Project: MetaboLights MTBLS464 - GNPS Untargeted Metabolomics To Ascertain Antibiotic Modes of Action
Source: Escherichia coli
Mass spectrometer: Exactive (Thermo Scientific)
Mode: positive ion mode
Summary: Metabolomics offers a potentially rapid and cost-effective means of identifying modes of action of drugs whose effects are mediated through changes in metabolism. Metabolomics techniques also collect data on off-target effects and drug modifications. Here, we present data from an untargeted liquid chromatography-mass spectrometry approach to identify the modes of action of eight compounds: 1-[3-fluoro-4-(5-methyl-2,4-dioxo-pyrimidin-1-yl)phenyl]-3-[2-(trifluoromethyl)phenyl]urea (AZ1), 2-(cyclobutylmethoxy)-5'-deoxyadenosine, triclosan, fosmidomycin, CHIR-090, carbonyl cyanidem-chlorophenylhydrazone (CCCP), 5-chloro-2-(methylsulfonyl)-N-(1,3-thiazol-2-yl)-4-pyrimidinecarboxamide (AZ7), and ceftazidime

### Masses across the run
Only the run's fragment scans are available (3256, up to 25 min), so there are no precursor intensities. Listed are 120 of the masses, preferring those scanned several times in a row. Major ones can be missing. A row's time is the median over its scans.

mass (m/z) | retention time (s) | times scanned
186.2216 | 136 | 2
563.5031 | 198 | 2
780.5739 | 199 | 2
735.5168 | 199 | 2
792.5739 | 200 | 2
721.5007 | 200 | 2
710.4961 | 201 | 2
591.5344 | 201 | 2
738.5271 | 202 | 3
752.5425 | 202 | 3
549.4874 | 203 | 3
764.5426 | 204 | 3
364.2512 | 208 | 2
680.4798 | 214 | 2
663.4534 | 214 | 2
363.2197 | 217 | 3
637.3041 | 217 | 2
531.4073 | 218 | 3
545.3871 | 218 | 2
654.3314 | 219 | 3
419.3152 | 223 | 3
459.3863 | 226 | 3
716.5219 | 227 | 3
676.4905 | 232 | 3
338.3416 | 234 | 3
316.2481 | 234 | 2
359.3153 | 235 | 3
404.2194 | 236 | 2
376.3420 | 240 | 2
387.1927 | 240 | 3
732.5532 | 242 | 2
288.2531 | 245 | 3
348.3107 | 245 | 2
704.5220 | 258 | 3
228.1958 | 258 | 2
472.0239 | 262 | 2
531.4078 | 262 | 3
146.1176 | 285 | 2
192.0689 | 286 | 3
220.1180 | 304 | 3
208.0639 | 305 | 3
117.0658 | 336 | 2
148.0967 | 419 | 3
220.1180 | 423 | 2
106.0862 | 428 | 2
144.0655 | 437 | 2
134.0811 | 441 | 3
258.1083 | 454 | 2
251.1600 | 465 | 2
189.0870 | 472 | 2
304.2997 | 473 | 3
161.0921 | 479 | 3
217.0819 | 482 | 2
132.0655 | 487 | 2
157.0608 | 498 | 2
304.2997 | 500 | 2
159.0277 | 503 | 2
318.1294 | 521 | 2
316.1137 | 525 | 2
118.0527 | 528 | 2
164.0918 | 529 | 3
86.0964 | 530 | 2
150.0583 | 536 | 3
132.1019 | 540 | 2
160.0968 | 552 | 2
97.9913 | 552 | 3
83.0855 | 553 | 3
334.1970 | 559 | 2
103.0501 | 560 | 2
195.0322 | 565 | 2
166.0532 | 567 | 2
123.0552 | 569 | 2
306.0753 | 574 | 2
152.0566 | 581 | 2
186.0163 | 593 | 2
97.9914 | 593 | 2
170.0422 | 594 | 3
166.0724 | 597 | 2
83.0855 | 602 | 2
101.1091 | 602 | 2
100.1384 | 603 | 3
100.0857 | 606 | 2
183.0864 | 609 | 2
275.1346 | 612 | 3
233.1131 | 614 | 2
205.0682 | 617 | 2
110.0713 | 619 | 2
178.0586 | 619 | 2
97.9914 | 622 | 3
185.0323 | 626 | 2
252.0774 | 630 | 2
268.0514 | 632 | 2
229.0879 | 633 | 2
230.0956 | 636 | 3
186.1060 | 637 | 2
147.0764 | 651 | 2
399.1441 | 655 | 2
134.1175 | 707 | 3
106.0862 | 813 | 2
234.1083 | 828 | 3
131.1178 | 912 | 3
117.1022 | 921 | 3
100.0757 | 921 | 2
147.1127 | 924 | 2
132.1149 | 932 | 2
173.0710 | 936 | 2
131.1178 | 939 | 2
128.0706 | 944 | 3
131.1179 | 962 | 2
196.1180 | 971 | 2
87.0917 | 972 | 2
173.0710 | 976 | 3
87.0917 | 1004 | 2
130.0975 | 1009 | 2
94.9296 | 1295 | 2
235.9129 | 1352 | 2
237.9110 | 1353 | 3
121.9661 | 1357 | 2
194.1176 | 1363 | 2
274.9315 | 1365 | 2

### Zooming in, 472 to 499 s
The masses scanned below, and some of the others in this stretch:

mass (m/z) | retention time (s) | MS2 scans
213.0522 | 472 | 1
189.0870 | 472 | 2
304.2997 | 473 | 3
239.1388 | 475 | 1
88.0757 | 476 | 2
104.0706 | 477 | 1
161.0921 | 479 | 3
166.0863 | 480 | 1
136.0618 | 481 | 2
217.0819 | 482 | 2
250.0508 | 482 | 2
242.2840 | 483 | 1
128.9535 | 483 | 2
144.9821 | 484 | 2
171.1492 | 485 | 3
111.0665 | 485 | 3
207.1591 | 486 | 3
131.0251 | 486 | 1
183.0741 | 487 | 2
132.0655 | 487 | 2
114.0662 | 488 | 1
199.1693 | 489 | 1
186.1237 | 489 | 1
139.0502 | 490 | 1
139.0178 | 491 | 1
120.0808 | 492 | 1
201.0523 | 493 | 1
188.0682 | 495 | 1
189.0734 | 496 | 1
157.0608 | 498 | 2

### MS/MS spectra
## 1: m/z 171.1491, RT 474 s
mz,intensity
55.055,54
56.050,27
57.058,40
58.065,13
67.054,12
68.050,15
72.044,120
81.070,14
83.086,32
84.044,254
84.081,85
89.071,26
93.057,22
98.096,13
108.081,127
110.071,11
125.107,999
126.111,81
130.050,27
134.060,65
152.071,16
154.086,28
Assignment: Best ion formula, uncertain: C9H19N2O+. This spectrum alone may not be enough to confirm it. (p = 0.70).
Peaks: 55.055 C4H7+; 72.044 C3H6NO+ loss of C6H13N; 84.044 C4H6NO+ loss of C5H13N; 84.081 C5H10N+ loss of C4H9NO; 108.081 C7H10N+; 125.107 C7H13N2+ loss of C2H6O

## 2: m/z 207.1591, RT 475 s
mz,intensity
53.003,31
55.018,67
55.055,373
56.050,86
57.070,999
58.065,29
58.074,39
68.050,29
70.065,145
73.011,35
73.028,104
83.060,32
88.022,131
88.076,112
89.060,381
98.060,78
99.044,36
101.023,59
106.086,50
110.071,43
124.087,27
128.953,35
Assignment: Fragments with one fitting formula: 89.060 C4H9O2+, 70.065 C4H8N+, 57.070 C4H9+, 56.050 C3H6N+. Possible markers: 89.060 (polyethylene glycol unit). Formula: undetermined. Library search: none.

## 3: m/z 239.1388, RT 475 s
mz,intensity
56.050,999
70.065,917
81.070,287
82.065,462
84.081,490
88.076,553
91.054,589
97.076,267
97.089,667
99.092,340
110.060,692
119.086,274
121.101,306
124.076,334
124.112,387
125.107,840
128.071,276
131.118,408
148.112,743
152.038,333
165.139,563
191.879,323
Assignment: Best ion formula, uncertain: C12H19N2O3+. This spectrum alone may not be enough to confirm it. (p = 0.78).
Peaks: 56.050 C3H6N+; 70.065 C4H8N+; 81.070 C6H9+; 82.065 C5H8N+; 84.081 C5H10N+; 88.076 C4H10NO+; 91.054 C7H7+; 97.076 C5H9N2+; 99.092 C5H11N2+; 110.060 C6H8NO+; 119.086 C9H11+; 121.101 C9H13+; 124.076 C7H10NO+; 124.112 C8H14N+; 125.107 C7H13N2+; 128.071 C6H10NO2+; 131.118 C6H15N2O+; 148.112 C10H14N+ loss of C2H5NO3; 165.139 C10H17N2+ loss of C2H2O3

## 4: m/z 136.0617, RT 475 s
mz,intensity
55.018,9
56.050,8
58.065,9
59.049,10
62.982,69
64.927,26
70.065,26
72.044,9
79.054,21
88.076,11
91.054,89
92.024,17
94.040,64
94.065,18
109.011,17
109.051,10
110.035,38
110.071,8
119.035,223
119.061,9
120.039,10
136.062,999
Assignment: The ion is C5H6N5+. (p = 1.00).
Peaks: 92.024 C4H2N3+ loss of CH4N2; 94.040 C4H4N3+ loss of CH2N2; 109.051 C4H5N4+ loss of HCN; 119.035 C5H3N4+ loss of NH3; 136.062 precursor

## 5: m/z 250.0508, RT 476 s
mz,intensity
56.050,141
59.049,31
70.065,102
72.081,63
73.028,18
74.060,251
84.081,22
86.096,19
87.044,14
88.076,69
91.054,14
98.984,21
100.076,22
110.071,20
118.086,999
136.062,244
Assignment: The ion is C7H17KNO4S+. This ion alone may not settle the call. (p = 0.92).
Peaks: 56.050 C3H6N+; 70.065 C4H8N+; 72.081 C4H10N+; 74.060 C3H8NO+; 88.076 C4H10NO+; 118.086 C5H12NO2+

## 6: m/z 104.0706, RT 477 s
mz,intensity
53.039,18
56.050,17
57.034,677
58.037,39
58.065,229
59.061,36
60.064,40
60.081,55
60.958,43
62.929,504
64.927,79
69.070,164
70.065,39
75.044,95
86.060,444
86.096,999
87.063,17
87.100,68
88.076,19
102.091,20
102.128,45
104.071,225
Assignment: Likely formula C4H9NO2 ([M+H]+, ion C4H10NO2+).

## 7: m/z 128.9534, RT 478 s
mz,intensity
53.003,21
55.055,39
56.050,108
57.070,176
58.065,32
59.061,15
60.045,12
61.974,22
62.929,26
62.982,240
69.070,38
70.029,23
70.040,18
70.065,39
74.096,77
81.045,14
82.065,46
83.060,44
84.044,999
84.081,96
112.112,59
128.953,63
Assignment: Formula: undetermined. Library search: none.

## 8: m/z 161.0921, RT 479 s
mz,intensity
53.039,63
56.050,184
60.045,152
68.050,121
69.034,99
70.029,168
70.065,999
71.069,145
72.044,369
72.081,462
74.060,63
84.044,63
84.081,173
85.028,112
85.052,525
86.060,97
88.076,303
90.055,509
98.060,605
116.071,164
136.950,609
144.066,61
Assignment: The ion is C6H13N2O3+. (p = 0.96).
Peaks: 53.039 C4H5+; 56.050 C3H6N+; 60.045 C2H6NO+; 68.050 C4H6N+ loss of C2H7NO3; 69.034 C4H5O+ loss of C2H8N2O2; 70.029 C3H4NO+ loss of C3H9NO2; 70.065 C4H8N+ loss of C2H5NO3; 72.044 C3H6NO+ loss of C3H7NO2; 72.081 C4H10N+ loss of C2H3NO3; 74.060 C3H8NO+ loss of C3H5NO2; 84.044 C4H6NO+ loss of C2H7NO2; 84.081 C5H10N+ loss of CH3NO3; 85.028 C4H5O2+ loss of C2H8N2O; 86.060 C4H8NO+ loss of C2H5NO2; 88.076 C4H10NO+ loss of C2H3NO2; 90.055 C3H8NO2+ loss of C3H5NO; 98.060 C5H8NO+ loss of CH5NO2; 116.071 C5H10NO2+ loss of CH3NO; 144.066 C6H10NO3+ loss of NH3

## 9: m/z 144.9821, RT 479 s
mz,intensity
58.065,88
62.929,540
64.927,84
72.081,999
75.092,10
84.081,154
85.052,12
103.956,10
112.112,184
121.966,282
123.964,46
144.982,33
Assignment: Formula: undetermined. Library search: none.

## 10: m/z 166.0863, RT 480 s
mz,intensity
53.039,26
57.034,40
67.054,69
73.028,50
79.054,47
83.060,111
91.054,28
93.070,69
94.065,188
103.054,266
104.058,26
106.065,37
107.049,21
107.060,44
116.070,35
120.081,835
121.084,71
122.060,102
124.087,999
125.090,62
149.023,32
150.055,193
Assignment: Likely formula C9H11NO2 ([M+H]+, ion C9H12NO2+). (p = 0.94).
Peaks: 67.054 C5H7+ loss of C4H5NO2; 73.028 C3H5O2+ loss of C6H7N; 79.054 C6H7+ loss of C3H5NO2; 93.070 C7H9+ loss of C2H3NO2; 94.065 C6H8N+ loss of C3H4O2; 103.054 C8H7+ loss of CH5NO2; 120.081 C8H10N+ loss of CH2O2; 122.060 C7H8NO+ loss of C2H4O; 150.055 C8H8NO2+ loss of CH4

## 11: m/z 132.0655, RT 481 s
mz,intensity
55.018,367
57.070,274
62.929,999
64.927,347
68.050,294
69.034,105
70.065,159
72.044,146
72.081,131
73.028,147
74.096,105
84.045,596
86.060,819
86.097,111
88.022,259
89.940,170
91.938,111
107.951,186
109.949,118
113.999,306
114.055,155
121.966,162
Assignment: The ion is C5H10NO3+. (p = 1.00).
Peaks: 55.018 C3H3O+ loss of C2H7NO2; 57.070 C4H9+ loss of CHNO3; 68.050 C4H6N+ loss of CH2O2 + H2O; 69.034 C4H5O+ loss of CH5NO2; 70.065 C4H8N+ loss of CH2O3; 72.044 C3H6NO+ loss of C2H4O2; 73.028 C3H5O2+ loss of C2H5NO; 84.045 C4H6NO+ loss of CH4O2; 86.060 C4H8NO+ loss of CH2O2; 114.055 C5H8NO2+ loss of H2O

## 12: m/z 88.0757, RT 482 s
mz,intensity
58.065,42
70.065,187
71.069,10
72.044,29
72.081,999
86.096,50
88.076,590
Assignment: The ion is C4H10NO+.

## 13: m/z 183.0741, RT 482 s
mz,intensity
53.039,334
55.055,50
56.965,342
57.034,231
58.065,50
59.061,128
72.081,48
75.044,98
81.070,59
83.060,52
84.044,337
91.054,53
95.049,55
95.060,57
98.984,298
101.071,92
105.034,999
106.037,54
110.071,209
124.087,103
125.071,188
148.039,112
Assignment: The ion is C6H12N2NaO3+. This ion alone may not settle the call.

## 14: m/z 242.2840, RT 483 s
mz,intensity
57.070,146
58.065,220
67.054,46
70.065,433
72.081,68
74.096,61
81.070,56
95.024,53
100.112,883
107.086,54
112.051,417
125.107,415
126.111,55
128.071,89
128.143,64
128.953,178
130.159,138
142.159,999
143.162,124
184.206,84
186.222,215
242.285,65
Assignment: The ion is C16H36N+. (p = 0.99).
Peaks: 57.070 C4H9+; 58.065 C3H8N+; 72.081 C4H10N+; 74.096 C4H12N+; 100.112 C6H14N+; 128.143 C8H18N+; 130.159 C8H20N+; 142.159 C9H20N+; 184.206 C12H26N+ loss of C4H10; 186.222 C12H28N+ loss of C4H8; 242.285 precursor

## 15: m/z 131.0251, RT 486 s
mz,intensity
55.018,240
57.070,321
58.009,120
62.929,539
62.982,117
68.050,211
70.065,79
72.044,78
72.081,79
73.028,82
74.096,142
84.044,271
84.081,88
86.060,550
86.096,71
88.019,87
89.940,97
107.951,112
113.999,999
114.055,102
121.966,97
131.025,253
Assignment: Tentatively 5-Fluorouracil, O=c1[nH]cc(F)c(=O)[nH]1 (C4H3FN2O2, [M+H]+). Much of the strong signal is not assigned to this ion.

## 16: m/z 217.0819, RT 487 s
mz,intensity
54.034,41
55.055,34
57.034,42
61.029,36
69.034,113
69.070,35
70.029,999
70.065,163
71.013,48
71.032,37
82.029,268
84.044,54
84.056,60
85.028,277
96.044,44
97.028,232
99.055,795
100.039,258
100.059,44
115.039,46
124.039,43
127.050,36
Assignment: The ion is C8H13N2O5+. (p = 0.99).
Peaks: 54.034 C3H4N+; 57.034 C3H5O+; 69.034 C4H5O+; 70.029 C3H4NO+; 70.065 C4H8N+; 71.013 C3H3O2+; 82.029 C4H4NO+; 84.044 C4H6NO+; 85.028 C4H5O2+; 96.044 C5H6NO+; 97.028 C5H5O2+; 99.055 C4H7N2O+; 100.039 C4H6NO2+; 115.039 C5H7O3+; 124.039 C6H6NO2+ loss of C2H7NO3

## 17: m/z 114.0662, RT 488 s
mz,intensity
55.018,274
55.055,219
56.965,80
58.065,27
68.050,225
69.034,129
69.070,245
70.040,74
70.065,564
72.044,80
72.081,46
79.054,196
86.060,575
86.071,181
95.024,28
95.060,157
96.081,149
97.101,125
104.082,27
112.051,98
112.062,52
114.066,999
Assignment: The ion is C4H8N3O+.

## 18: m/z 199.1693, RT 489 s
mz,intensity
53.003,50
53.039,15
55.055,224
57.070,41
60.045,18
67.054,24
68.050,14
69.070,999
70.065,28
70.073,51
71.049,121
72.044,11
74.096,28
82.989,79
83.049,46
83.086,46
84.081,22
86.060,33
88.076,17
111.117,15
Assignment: The ion is C12H23O2+. (p = 1.00).
Peaks: 53.003 C3HO+; 55.055 C4H7+; 57.070 C4H9+; 69.070 C5H9+; 71.049 C4H7O+; 83.049 C5H7O+; 83.086 C6H11+

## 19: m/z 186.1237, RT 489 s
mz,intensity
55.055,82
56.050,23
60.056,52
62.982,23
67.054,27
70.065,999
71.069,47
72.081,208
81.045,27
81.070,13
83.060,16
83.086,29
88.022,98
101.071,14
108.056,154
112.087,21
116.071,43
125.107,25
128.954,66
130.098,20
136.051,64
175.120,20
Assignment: Likely formula C8H15N3O2 ([M+H]+, ion C8H16N3O2+). (p = 0.90).
Peaks: 55.055 C4H7+; 70.065 C4H8N+; 72.081 C4H10N+; 108.056 C5H6N3+; 116.071 C5H10NO2+ loss of C3H6N2

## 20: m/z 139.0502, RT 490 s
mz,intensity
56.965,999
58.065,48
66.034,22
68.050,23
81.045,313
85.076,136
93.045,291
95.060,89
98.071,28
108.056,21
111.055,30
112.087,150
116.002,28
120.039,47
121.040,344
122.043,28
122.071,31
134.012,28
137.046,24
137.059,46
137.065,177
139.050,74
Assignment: The ion is C6H7N2O2+. This scan alone may not settle the call. Much of the strong signal is not assigned to this ion.

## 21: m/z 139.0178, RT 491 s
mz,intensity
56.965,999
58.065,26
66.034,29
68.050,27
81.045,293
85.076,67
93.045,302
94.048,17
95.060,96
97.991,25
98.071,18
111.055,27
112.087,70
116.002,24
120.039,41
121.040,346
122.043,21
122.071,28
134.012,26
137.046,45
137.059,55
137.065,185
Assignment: Formula: undetermined. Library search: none.

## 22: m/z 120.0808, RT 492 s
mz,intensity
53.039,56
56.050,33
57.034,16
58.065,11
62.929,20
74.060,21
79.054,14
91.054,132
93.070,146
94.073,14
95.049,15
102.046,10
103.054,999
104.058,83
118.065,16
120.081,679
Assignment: Level 2: Phenylethanolamine | C8H11NO | [M+H-H2O]+ | NCC(O)c1ccccc1. Compound class: Organic nitrogen compounds / Organonitrogen compounds.
Peaks: 53.039 C4H5+ loss of C4H5N; 79.054 C6H7+ loss of C2H3N; 91.054 C7H7+ benzyl/tropylium; 93.070 C7H9+ loss of HCN; 103.054 C8H7+ loss of NH3; 120.081 precursor

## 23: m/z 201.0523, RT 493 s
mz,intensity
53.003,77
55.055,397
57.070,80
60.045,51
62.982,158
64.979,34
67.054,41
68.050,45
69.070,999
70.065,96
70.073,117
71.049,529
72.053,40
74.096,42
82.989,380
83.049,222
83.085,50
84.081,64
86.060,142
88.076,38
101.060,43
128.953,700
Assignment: Best ion formula, uncertain: C5H14O6P+. (p = 0.53).
Peaks: 53.003 C3HO+; 55.055 C4H7+; 57.070 C4H9+; 67.054 C5H7+; 69.070 C5H9+; 71.049 C4H7O+; 82.989 H4O3P+; 83.049 C5H7O+; 101.060 C5H9O2+
Structure candidates for C5H13O6P [M+H]+, most likely first: OCC(CO)(CO)COP(O)O 0.40; other 0.60

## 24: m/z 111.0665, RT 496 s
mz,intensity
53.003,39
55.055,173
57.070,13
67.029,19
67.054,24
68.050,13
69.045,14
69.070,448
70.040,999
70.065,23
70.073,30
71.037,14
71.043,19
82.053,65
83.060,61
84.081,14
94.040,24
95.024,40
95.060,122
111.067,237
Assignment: The ion is C4H7N4+. (p = 1.00)

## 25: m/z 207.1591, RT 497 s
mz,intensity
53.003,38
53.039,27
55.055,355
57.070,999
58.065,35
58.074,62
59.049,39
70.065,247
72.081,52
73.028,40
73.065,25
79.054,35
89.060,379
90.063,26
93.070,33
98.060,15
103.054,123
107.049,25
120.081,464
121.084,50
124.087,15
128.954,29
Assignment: Fragments with one fitting formula: 120.081 C8H10N+, 89.060 C4H9O2+, 72.081 C4H10N+, 70.065 C4H8N+, 57.070 C4H9+. Possible markers: 120.081 (phenylalanine immonium), 89.060 (polyethylene glycol unit), 70.065 (proline immonium). Formula: undetermined. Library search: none.

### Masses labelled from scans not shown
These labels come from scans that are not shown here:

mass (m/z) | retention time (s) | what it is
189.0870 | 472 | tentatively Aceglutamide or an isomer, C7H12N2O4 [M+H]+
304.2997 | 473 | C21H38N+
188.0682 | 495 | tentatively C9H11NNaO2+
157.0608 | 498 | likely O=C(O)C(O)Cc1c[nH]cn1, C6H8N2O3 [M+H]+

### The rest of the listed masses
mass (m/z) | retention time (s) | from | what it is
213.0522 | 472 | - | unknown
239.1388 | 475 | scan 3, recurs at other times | tentatively C12H19N2O3+ (perhaps background, or a peak's tail)
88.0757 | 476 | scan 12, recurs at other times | probably C4H10NO+ (perhaps background, or a peak's tail)
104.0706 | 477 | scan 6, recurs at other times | probably C4H9NO2 [M+H]+ (perhaps background, or a peak's tail)
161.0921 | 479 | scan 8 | C6H13N2O3+
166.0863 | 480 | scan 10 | probably C9H11NO2 [M+H]+
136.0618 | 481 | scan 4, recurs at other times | C5H6N5+ (perhaps background, or a peak's tail)
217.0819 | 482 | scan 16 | C8H13N2O5+
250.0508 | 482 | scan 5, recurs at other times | probably C7H17KNO4S+ (perhaps background, or a peak's tail)
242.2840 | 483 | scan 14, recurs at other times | C16H36N+ (perhaps background, or a peak's tail)
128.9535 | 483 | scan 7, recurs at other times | unknown (perhaps background, or a peak's tail)
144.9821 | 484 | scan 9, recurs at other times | unknown (perhaps background, or a peak's tail)
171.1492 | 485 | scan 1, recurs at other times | tentatively C9H19N2O+ (perhaps background, or a peak's tail)
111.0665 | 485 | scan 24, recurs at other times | C4H7N4+ (perhaps background, or a peak's tail)
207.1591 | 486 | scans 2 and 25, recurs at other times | unknown (perhaps background, or a peak's tail)
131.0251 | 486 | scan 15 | tentatively 5-Fluorouracil, C4H3FN2O2 [M+H]+ (the spectrum may be mixed)
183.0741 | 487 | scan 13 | probably C6H12N2NaO3+
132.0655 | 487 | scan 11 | C5H10NO3+
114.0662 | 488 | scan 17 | probably C4H8N3O+
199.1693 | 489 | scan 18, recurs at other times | C12H23O2+ (perhaps background, or a peak's tail)
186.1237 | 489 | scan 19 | probably C8H15N3O2 [M+H]+
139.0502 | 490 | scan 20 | probably C6H7N2O2+ (the spectrum may be mixed)
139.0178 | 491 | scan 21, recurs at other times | unknown (perhaps background, or a peak's tail)
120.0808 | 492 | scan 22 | putatively Phenylethanolamine, C8H11NO [M+H-H2O]+
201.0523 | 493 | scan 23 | tentatively C5H14O6P+
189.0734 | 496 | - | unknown